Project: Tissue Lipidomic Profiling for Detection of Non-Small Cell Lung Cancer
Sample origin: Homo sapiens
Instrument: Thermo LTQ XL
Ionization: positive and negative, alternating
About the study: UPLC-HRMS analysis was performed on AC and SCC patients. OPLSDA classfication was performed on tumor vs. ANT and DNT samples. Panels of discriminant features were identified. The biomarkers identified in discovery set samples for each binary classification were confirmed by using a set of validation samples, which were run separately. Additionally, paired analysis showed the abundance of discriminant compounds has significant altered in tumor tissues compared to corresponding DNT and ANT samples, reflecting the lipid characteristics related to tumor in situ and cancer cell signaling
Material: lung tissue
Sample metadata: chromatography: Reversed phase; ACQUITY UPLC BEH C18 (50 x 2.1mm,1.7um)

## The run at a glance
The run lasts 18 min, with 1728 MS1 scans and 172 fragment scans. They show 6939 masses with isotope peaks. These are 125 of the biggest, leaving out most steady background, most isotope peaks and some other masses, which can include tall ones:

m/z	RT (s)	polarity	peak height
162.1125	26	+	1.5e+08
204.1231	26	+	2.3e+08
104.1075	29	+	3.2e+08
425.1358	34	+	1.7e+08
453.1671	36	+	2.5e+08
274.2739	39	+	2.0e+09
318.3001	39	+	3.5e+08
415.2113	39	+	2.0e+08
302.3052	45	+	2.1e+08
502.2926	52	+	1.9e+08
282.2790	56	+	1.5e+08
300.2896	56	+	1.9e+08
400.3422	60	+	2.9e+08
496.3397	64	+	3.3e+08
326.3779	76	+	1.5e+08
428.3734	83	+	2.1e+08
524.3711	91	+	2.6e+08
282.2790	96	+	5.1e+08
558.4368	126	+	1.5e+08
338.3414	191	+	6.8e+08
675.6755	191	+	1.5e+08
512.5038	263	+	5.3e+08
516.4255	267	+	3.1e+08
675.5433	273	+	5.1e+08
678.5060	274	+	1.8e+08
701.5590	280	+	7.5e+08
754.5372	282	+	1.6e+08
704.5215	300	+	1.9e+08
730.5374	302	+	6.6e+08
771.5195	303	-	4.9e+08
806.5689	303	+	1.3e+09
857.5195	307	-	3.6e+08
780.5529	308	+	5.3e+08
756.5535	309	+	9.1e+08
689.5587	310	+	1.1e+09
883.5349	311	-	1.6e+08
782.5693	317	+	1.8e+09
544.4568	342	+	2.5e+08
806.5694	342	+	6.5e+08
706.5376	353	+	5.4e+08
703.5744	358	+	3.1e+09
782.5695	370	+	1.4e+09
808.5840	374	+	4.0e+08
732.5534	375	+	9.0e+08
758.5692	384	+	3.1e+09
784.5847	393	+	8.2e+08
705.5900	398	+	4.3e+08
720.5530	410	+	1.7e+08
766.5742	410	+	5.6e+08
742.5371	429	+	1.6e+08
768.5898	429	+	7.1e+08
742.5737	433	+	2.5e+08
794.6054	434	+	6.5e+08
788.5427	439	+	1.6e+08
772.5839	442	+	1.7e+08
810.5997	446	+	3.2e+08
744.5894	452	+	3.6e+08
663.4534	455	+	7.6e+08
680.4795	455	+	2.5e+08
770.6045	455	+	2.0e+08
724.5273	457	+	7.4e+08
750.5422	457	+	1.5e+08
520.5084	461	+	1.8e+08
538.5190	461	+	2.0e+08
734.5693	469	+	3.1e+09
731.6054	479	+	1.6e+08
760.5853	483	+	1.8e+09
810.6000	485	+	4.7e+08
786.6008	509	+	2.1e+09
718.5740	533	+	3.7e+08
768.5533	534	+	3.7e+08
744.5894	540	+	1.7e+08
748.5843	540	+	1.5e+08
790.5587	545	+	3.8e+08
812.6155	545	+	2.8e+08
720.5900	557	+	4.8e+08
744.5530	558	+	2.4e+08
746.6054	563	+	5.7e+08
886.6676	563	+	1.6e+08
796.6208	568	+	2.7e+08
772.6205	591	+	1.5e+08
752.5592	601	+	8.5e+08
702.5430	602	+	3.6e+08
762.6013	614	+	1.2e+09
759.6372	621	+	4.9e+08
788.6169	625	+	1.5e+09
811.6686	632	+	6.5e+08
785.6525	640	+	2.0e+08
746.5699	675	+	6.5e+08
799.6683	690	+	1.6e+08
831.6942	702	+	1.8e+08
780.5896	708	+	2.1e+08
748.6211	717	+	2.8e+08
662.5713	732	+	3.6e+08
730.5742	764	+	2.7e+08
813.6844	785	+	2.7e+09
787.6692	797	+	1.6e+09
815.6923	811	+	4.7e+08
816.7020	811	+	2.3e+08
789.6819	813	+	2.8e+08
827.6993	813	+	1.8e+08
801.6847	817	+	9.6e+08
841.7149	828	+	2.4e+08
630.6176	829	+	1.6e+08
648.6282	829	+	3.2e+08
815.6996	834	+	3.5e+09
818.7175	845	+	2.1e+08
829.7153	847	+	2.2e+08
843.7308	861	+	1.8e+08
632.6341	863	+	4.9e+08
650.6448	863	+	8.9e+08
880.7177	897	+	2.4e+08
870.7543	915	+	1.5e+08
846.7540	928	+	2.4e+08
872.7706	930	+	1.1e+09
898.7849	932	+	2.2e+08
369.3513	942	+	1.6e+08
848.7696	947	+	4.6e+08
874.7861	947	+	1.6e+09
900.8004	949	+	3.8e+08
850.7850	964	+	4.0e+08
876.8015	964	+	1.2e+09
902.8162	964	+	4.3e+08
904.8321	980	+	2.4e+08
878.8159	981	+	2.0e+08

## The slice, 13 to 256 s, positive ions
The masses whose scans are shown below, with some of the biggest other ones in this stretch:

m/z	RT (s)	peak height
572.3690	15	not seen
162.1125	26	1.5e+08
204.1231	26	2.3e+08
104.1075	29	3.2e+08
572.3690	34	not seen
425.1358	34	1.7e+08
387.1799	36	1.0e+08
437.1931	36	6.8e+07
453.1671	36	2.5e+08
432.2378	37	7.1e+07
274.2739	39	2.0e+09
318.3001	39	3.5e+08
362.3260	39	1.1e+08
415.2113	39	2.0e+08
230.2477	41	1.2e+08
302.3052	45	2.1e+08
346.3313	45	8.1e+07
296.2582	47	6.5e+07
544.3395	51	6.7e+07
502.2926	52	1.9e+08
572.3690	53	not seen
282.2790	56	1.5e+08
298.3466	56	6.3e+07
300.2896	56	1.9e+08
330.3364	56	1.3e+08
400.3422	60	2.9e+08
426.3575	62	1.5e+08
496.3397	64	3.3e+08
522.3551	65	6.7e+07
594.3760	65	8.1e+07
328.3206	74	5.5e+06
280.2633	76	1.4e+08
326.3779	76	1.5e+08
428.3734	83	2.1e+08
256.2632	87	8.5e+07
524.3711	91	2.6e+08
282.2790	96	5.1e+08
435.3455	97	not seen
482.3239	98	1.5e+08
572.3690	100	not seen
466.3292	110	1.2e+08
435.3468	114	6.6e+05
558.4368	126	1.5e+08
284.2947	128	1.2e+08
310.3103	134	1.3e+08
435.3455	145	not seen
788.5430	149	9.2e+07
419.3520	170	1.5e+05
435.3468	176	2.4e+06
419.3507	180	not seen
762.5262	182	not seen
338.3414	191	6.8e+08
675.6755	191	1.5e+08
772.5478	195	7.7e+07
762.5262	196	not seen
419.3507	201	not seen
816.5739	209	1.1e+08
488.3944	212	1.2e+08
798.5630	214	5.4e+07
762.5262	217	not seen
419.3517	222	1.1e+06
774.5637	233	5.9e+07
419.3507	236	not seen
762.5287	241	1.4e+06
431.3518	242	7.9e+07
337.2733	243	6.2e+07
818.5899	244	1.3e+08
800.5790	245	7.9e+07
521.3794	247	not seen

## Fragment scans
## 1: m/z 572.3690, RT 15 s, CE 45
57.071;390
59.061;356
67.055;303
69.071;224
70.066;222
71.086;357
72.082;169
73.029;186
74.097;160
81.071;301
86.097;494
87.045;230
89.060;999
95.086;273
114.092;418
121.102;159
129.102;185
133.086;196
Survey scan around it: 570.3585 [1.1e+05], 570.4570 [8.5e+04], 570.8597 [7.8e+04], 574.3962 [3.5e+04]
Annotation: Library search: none. Ranked ion formulas (unconfirmed): C30H55NO7P+ 0.09. Fragments with one fitting formula: 133.086 C6H13O3+, 129.102 C6H13N2O+, 121.102 C9H13+, 114.092 C6H12NO+, 95.086 C7H11+, 89.060 C4H9O2+, 86.097 C5H12N+, 74.097 C4H12N+, 71.086 C5H11+. Commonly read as 133.086 (polyethylene glycol unit), 89.060 (polyethylene glycol unit), 86.097 (leucine or isoleucine immonium), though other structures fit.

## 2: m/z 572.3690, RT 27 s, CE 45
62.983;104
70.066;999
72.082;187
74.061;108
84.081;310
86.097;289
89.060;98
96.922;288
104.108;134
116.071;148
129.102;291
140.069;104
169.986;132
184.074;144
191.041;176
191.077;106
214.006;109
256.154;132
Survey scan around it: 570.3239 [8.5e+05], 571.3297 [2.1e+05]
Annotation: Ion formula probably C32H50N3O6+.
Peak assignments: 256.154 C13H22NO4+; 129.102 C6H13N2O+; 116.071 C5H10NO2+; 104.108 C5H14NO+; 86.097 C5H12N+; 84.081 C5H10N+; 74.061 C3H8NO+; 72.082 C4H10N+; 70.066 C4H8N+

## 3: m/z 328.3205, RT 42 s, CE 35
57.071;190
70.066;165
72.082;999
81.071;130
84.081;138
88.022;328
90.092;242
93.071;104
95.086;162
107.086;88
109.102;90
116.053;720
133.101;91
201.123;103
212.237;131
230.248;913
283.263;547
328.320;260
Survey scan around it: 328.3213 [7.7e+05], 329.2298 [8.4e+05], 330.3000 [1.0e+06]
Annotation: Ion formula C20H42NO2+; adduct and structure open. Class: Fatty Acyls.
Peak assignments: 328.320 C20H42NO2+ precursor; 283.263 C18H35O2+ (C2H7N lost); 230.248 C14H32NO+ (C6H10O lost); 212.237 C14H30N+; 133.101 C10H13+; 109.102 C8H13+; 107.086 C8H11+; 95.086 C7H11+; 93.071 C7H9+; 90.092 C4H12NO+; 84.081 C5H10N+; 81.071 C6H9+; 72.082 C4H10N+; 70.066 C4H8N+

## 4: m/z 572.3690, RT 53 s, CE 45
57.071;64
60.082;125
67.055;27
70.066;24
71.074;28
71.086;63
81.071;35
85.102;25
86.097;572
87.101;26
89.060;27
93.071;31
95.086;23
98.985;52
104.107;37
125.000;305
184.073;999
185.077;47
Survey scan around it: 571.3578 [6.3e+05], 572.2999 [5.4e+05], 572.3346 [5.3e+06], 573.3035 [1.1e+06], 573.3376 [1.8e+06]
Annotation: LPC 22:4, C30H54NO7P, [M+H]+; lysophosphatidylcholine by its class-specific fragments.
Peak assignments: 184.073 C5H15NO4P+; 125.000 C2H6O4P+; 98.985 H4O4P+; 86.097 C5H12N+; 71.086 C5H11+

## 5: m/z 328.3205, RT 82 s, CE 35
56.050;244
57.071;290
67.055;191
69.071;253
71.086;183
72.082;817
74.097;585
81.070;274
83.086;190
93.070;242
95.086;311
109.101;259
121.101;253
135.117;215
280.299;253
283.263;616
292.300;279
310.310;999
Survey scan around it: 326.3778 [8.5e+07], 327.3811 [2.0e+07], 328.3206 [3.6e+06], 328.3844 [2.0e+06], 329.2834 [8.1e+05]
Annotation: Ion formula C20H42NO2+; adduct and structure open.
Peak assignments: 310.310 C20H40NO+ (H2O lost); 292.300 C20H38N+ (2 H2O lost); 283.263 C18H35O2+ (C2H7N lost); 280.299 C19H38N+ (CH4O2 lost); 135.117 C10H15+; 121.101 C9H13+; 109.101 C8H13+; 95.086 C7H11+; 93.070 C7H9+; 83.086 C6H11+; 81.070 C6H9+; 71.086 C5H11+; 69.071 C5H9+; 67.055 C5H7+

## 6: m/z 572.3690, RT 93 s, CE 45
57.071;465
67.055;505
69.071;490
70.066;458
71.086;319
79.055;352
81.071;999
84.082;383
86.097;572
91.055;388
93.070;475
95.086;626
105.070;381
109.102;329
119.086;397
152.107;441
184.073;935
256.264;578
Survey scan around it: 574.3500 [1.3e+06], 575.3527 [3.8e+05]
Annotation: Lipid: LPC 22:4 (C30H54NO7P, [M+H]+). The chain is known only by its carbons and double bonds.
Peak assignments: 256.264 C16H34NO+; 184.073 C5H15NO4P+; 152.107 C9H14NO+; 119.086 C9H11+; 109.102 C8H13+; 105.070 C8H9+; 95.086 C7H11+; 93.070 C7H9+; 91.055 C7H7+; 86.097 C5H12N+; 84.082 C5H10N+; 81.071 C6H9+; 79.055 C6H7+; 71.086 C5H11+; 70.066 C4H8N+; 69.071 C5H9+; 67.055 C5H7+

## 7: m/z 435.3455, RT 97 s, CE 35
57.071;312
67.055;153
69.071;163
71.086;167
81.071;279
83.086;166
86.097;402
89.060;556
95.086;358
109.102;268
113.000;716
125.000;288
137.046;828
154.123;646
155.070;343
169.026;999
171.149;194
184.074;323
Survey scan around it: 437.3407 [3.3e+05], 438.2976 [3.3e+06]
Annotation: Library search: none. Formula: undetermined. Fragments with one fitting formula: 171.149 C9H19N2O+, 155.070 C8H11O3+, 154.123 C9H16NO+, 109.102 C8H13+, 95.086 C7H11+.

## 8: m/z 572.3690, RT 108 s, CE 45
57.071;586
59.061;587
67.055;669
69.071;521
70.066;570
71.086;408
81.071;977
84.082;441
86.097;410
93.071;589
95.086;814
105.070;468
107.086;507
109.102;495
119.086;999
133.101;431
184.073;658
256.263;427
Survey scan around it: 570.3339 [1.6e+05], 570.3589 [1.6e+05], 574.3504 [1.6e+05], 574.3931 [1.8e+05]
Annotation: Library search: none. Formula: undetermined. Fragments with one fitting formula: 133.101 C10H13+, 119.086 C9H11+, 109.102 C8H13+, 107.086 C8H11+, 105.070 C8H9+, 95.086 C7H11+, 93.071 C7H9+.

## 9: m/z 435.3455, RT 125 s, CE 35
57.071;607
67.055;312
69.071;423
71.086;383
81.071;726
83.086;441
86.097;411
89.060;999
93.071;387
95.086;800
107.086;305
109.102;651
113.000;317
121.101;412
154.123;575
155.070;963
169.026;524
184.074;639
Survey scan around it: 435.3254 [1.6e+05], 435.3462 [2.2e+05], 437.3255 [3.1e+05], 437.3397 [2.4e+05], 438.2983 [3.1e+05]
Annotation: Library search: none. Formula: undetermined. Fragments with one fitting formula: 155.070 C8H11O3+, 154.123 C9H16NO+, 121.101 C9H13+, 109.102 C8H13+, 107.086 C8H11+, 95.086 C7H11+.

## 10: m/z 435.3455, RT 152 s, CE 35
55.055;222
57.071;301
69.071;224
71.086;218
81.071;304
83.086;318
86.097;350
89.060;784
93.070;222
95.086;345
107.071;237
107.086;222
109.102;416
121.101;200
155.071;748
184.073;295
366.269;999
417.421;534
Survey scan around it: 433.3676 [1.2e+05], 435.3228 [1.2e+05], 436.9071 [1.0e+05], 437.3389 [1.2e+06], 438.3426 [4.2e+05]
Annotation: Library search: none. Formula: undetermined. Fragments with one fitting formula: 155.071 C8H11O3+, 121.101 C9H13+, 109.102 C8H13+, 107.086 C8H11+, 107.071 C4H11O3+, 95.086 C7H11+, 93.070 C7H9+, 89.060 C4H9O2+, 81.071 C6H9+. Commonly read as 89.060 (polyethylene glycol unit), though other structures fit.

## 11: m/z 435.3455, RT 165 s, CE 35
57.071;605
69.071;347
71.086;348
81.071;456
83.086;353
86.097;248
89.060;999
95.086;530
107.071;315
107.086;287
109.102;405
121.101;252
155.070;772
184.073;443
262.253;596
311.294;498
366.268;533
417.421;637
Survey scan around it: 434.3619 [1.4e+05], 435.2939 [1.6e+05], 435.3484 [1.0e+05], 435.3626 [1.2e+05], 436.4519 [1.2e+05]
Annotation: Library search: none. Formula: undetermined. Fragments with one fitting formula: 155.070 C8H11O3+, 121.101 C9H13+, 109.102 C8H13+, 107.086 C8H11+, 107.071 C4H11O3+, 95.086 C7H11+, 89.060 C4H9O2+. Commonly read as 89.060 (polyethylene glycol unit), though other structures fit. The spectrum may be mixed.

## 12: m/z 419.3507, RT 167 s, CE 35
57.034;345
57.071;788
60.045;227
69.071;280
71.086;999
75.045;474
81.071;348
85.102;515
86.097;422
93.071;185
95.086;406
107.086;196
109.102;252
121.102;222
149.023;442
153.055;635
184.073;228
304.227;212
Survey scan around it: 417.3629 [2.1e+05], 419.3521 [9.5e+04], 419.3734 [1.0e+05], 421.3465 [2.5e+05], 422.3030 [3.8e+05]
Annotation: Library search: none. Formula: undetermined. Fragments with one fitting formula: 153.055 C8H9O3+, 121.102 C9H13+, 109.102 C8H13+, 107.086 C8H11+, 95.086 C7H11+, 85.102 C6H13+. The spectrum may be mixed.

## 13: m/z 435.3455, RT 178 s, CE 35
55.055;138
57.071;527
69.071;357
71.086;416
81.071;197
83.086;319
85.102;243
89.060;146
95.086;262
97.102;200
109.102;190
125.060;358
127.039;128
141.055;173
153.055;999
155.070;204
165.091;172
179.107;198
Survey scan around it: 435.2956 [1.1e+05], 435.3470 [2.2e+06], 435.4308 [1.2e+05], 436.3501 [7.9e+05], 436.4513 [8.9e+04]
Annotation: Ion formula C27H47O4+; adduct and structure open.
Peak assignments: 179.107 C11H15O2+; 165.091 C10H13O2+; 155.070 C8H11O3+; 153.055 C8H9O3+; 141.055 C7H9O3+; 127.039 C6H7O3+; 125.060 C7H9O2+; 109.102 C8H13+; 97.102 C7H13+; 95.086 C7H11+; 85.102 C6H13+; 83.086 C6H11+; 81.071 C6H9+; 71.086 C5H11+; 69.071 C5H9+; 57.071 C4H9+; 55.055 C4H7+

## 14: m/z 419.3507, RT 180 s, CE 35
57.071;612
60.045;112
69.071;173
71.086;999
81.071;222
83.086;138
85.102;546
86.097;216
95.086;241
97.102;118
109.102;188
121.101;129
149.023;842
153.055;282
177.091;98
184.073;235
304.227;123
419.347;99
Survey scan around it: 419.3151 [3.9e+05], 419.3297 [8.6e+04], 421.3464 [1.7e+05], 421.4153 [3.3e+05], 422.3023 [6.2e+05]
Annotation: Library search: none. Formula: undetermined. Fragments with one fitting formula: 153.055 C8H9O3+, 121.101 C9H13+, 109.102 C8H13+, 97.102 C7H13+, 95.086 C7H11+, 83.086 C6H11+.

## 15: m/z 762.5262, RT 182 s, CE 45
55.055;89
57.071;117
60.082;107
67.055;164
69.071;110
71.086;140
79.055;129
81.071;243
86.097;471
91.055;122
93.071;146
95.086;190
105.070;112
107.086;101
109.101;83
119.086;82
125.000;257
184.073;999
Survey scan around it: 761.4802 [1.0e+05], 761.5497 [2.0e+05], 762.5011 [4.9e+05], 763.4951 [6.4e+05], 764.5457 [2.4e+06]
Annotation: Ion formula probably C40H77NO10P+.
Peak assignments: 184.073 C5H15NO4P+; 125.000 C2H6O4P+; 119.086 C9H11+; 109.101 C8H13+; 107.086 C8H11+; 105.070 C8H9+; 95.086 C7H11+; 93.071 C7H9+; 91.055 C7H7+; 86.097 C5H12N+; 81.071 C6H9+; 79.055 C6H7+; 71.086 C5H11+; 69.071 C5H9+; 67.055 C5H7+

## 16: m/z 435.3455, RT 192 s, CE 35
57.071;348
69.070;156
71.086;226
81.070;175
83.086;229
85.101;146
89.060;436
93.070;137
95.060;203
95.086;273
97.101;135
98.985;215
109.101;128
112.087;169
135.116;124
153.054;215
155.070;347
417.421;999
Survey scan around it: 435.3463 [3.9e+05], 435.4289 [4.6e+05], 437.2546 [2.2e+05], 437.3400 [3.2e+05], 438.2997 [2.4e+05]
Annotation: Ion formula probably C27H47O4+. The spectrum may be mixed.
Peak assignments: 155.070 C8H11O3+; 153.054 C8H9O3+; 135.116 C10H15+; 109.101 C8H13+; 97.101 C7H13+; 95.086 C7H11+; 93.070 C7H9+; 85.101 C6H13+; 83.086 C6H11+; 81.070 C6H9+; 71.086 C5H11+; 69.070 C5H9+

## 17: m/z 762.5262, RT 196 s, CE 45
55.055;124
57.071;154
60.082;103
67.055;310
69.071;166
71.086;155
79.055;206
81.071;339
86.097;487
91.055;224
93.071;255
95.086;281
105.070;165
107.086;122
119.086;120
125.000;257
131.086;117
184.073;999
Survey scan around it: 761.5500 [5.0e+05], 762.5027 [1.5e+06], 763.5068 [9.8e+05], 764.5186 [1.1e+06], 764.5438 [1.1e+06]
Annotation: Ion formula probably C40H77NO10P+.
Peak assignments: 184.073 C5H15NO4P+; 131.086 C10H11+; 125.000 C2H6O4P+; 119.086 C9H11+; 107.086 C8H11+; 105.070 C8H9+; 95.086 C7H11+; 93.071 C7H9+; 91.055 C7H7+; 86.097 C5H12N+; 81.071 C6H9+; 79.055 C6H7+; 71.086 C5H11+; 69.071 C5H9+; 67.055 C5H7+

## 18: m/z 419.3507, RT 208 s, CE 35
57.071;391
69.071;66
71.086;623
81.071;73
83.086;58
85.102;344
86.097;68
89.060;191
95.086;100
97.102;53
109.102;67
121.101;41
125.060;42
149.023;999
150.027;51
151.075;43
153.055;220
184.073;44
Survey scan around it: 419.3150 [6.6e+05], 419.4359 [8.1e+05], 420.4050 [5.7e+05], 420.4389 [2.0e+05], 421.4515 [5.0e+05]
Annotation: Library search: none. Formula: undetermined. Fragments with one fitting formula: 153.055 C8H9O3+, 109.102 C8H13+, 95.086 C7H11+.

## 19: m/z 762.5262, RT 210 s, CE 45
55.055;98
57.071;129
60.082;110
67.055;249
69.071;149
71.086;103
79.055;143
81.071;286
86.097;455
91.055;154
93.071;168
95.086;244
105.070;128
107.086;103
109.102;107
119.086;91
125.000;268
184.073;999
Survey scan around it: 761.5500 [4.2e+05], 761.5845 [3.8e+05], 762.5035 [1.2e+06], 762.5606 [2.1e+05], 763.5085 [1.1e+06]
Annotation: Ion formula probably C40H77NO10P+.
Peak assignments: 184.073 C5H15NO4P+; 125.000 C2H6O4P+; 119.086 C9H11+; 109.102 C8H13+; 107.086 C8H11+; 105.070 C8H9+; 95.086 C7H11+; 93.071 C7H9+; 91.055 C7H7+; 86.097 C5H12N+; 81.071 C6H9+; 79.055 C6H7+; 71.086 C5H11+; 69.071 C5H9+; 67.055 C5H7+

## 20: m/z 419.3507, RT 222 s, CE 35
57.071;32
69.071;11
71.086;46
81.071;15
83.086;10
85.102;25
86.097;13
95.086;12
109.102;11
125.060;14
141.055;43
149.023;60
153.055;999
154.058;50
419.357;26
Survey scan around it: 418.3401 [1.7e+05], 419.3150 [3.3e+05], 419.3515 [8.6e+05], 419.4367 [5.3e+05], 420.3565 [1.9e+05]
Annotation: Ion C27H47O3+, likely [M+H]+ of C27H46O3; structure open. The spectrum may be mixed.
Peak assignments: 153.055 C8H9O3+; 141.055 C7H9O3+; 71.086 C5H11+
Possible structures for C27H46O3 [M+H]+ (probability): CCCCCCCCCCCCCCCCCCCCC1=CC(=O)C=C(OC)C1=O (in silico), p=0.08; COc1c(O)cc(O)cc1CCC(C)CCCC(C)CCCC(C)CCC=C(C)C, p=0.04; none of these, p=0.88

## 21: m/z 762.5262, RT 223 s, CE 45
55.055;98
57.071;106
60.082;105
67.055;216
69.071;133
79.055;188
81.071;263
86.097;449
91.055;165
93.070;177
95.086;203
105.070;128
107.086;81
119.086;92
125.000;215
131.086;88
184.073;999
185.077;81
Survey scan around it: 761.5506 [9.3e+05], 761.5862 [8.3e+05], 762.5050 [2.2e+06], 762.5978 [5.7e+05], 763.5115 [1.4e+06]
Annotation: Ion formula probably C40H77NO10P+.
Peak assignments: 184.073 C5H15NO4P+; 131.086 C10H11+; 125.000 C2H6O4P+; 119.086 C9H11+; 107.086 C8H11+; 105.070 C8H9+; 95.086 C7H11+; 93.070 C7H9+; 91.055 C7H7+; 86.097 C5H12N+; 81.071 C6H9+; 79.055 C6H7+; 69.071 C5H9+; 67.055 C5H7+

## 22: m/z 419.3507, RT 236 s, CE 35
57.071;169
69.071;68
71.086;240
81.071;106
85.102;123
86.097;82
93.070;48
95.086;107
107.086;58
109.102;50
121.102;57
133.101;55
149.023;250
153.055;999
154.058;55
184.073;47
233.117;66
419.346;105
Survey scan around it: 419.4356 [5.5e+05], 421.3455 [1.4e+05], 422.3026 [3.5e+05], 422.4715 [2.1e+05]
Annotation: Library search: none. Formula: undetermined. Fragments with one fitting formula: 153.055 C8H9O3+, 133.101 C10H13+, 121.102 C9H13+, 107.086 C8H11+, 95.086 C7H11+.

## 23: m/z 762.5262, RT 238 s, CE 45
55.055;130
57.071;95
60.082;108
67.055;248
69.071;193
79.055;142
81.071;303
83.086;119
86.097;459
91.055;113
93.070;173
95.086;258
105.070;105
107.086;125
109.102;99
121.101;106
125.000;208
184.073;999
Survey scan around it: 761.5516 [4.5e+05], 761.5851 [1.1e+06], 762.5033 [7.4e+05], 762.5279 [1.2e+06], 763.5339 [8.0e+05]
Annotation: Ion formula probably C40H77NO10P+.
Peak assignments: 184.073 C5H15NO4P+; 125.000 C2H6O4P+; 121.101 C9H13+; 109.102 C8H13+; 107.086 C8H11+; 105.070 C8H9+; 95.086 C7H11+; 93.070 C7H9+; 91.055 C7H7+; 86.097 C5H12N+; 83.086 C6H11+; 81.071 C6H9+; 79.055 C6H7+; 69.071 C5H9+; 67.055 C5H7+; 60.082 C3H10N+; 57.071 C4H9+

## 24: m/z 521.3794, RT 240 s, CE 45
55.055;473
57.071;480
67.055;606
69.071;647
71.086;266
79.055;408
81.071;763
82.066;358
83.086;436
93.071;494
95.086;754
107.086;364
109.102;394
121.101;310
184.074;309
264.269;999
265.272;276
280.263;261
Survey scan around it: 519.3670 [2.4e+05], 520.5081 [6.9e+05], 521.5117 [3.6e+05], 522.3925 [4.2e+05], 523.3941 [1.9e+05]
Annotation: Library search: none. Formula: undetermined. Fragments with one fitting formula: 121.101 C9H13+, 109.102 C8H13+, 107.086 C8H11+, 95.086 C7H11+, 93.071 C7H9+.

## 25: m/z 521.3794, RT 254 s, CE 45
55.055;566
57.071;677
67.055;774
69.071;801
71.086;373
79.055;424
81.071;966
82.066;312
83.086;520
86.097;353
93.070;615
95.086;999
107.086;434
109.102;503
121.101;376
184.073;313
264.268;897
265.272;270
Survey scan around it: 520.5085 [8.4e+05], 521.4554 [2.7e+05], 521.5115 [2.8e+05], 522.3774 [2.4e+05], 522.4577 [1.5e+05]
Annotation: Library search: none. Formula: undetermined. Fragments with one fitting formula: 121.101 C9H13+, 109.102 C8H13+, 107.086 C8H11+, 95.086 C7H11+, 93.070 C7H9+.

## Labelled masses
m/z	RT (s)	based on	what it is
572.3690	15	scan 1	unknown
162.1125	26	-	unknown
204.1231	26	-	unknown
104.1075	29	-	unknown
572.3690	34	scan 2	tentatively C32H50N3O6+ (not in the survey scan, so doubtful)
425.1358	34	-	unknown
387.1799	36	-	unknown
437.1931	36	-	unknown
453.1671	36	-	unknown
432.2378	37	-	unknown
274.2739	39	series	likely an ethoxylated polymer, one of a series with steps of C2H4O
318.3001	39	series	likely an ethoxylated polymer, one of a series with steps of C2H4O
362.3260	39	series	likely an ethoxylated polymer, one of a series with steps of C2H4O
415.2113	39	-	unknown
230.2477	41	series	likely an ethoxylated polymer, one of a series with steps of C2H4O
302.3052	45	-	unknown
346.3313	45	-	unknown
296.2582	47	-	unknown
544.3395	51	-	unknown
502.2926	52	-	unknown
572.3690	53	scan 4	LPC 22:4, C30H54NO7P [M+H]+ (not in the survey scan, so doubtful)
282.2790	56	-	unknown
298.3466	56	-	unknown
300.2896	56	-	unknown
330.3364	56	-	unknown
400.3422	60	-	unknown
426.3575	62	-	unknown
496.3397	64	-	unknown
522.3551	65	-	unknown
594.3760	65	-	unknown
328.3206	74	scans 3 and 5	C20H42NO2+
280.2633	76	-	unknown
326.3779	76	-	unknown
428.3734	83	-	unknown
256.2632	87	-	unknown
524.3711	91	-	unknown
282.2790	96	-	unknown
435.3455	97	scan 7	unknown
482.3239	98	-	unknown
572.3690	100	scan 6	LPC 22:4, C30H54NO7P [M+H]+ (not in the survey scan, so doubtful)
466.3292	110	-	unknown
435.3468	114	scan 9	unknown
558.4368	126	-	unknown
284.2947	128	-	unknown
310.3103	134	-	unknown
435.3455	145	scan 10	unknown
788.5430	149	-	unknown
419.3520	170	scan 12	unknown
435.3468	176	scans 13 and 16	C27H47O4+
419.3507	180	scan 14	unknown
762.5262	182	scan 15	tentatively C40H77NO10P+ (not in the survey scan, so doubtful)
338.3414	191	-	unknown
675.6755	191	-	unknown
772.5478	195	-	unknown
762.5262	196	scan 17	tentatively C40H77NO10P+ (not in the survey scan, so doubtful)
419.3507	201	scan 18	unknown
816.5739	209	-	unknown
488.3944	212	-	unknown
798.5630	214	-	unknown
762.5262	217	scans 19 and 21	tentatively C40H77NO10P+ (not in the survey scan, so doubtful)
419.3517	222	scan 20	probably C27H46O3 [M+H]+ (the spectrum may be mixed)
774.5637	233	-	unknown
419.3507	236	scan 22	unknown
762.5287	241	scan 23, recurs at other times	tentatively C40H77NO10P+ (perhaps background, or a peak's tail)
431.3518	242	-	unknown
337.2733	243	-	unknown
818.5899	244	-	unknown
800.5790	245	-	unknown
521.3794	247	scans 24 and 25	unknown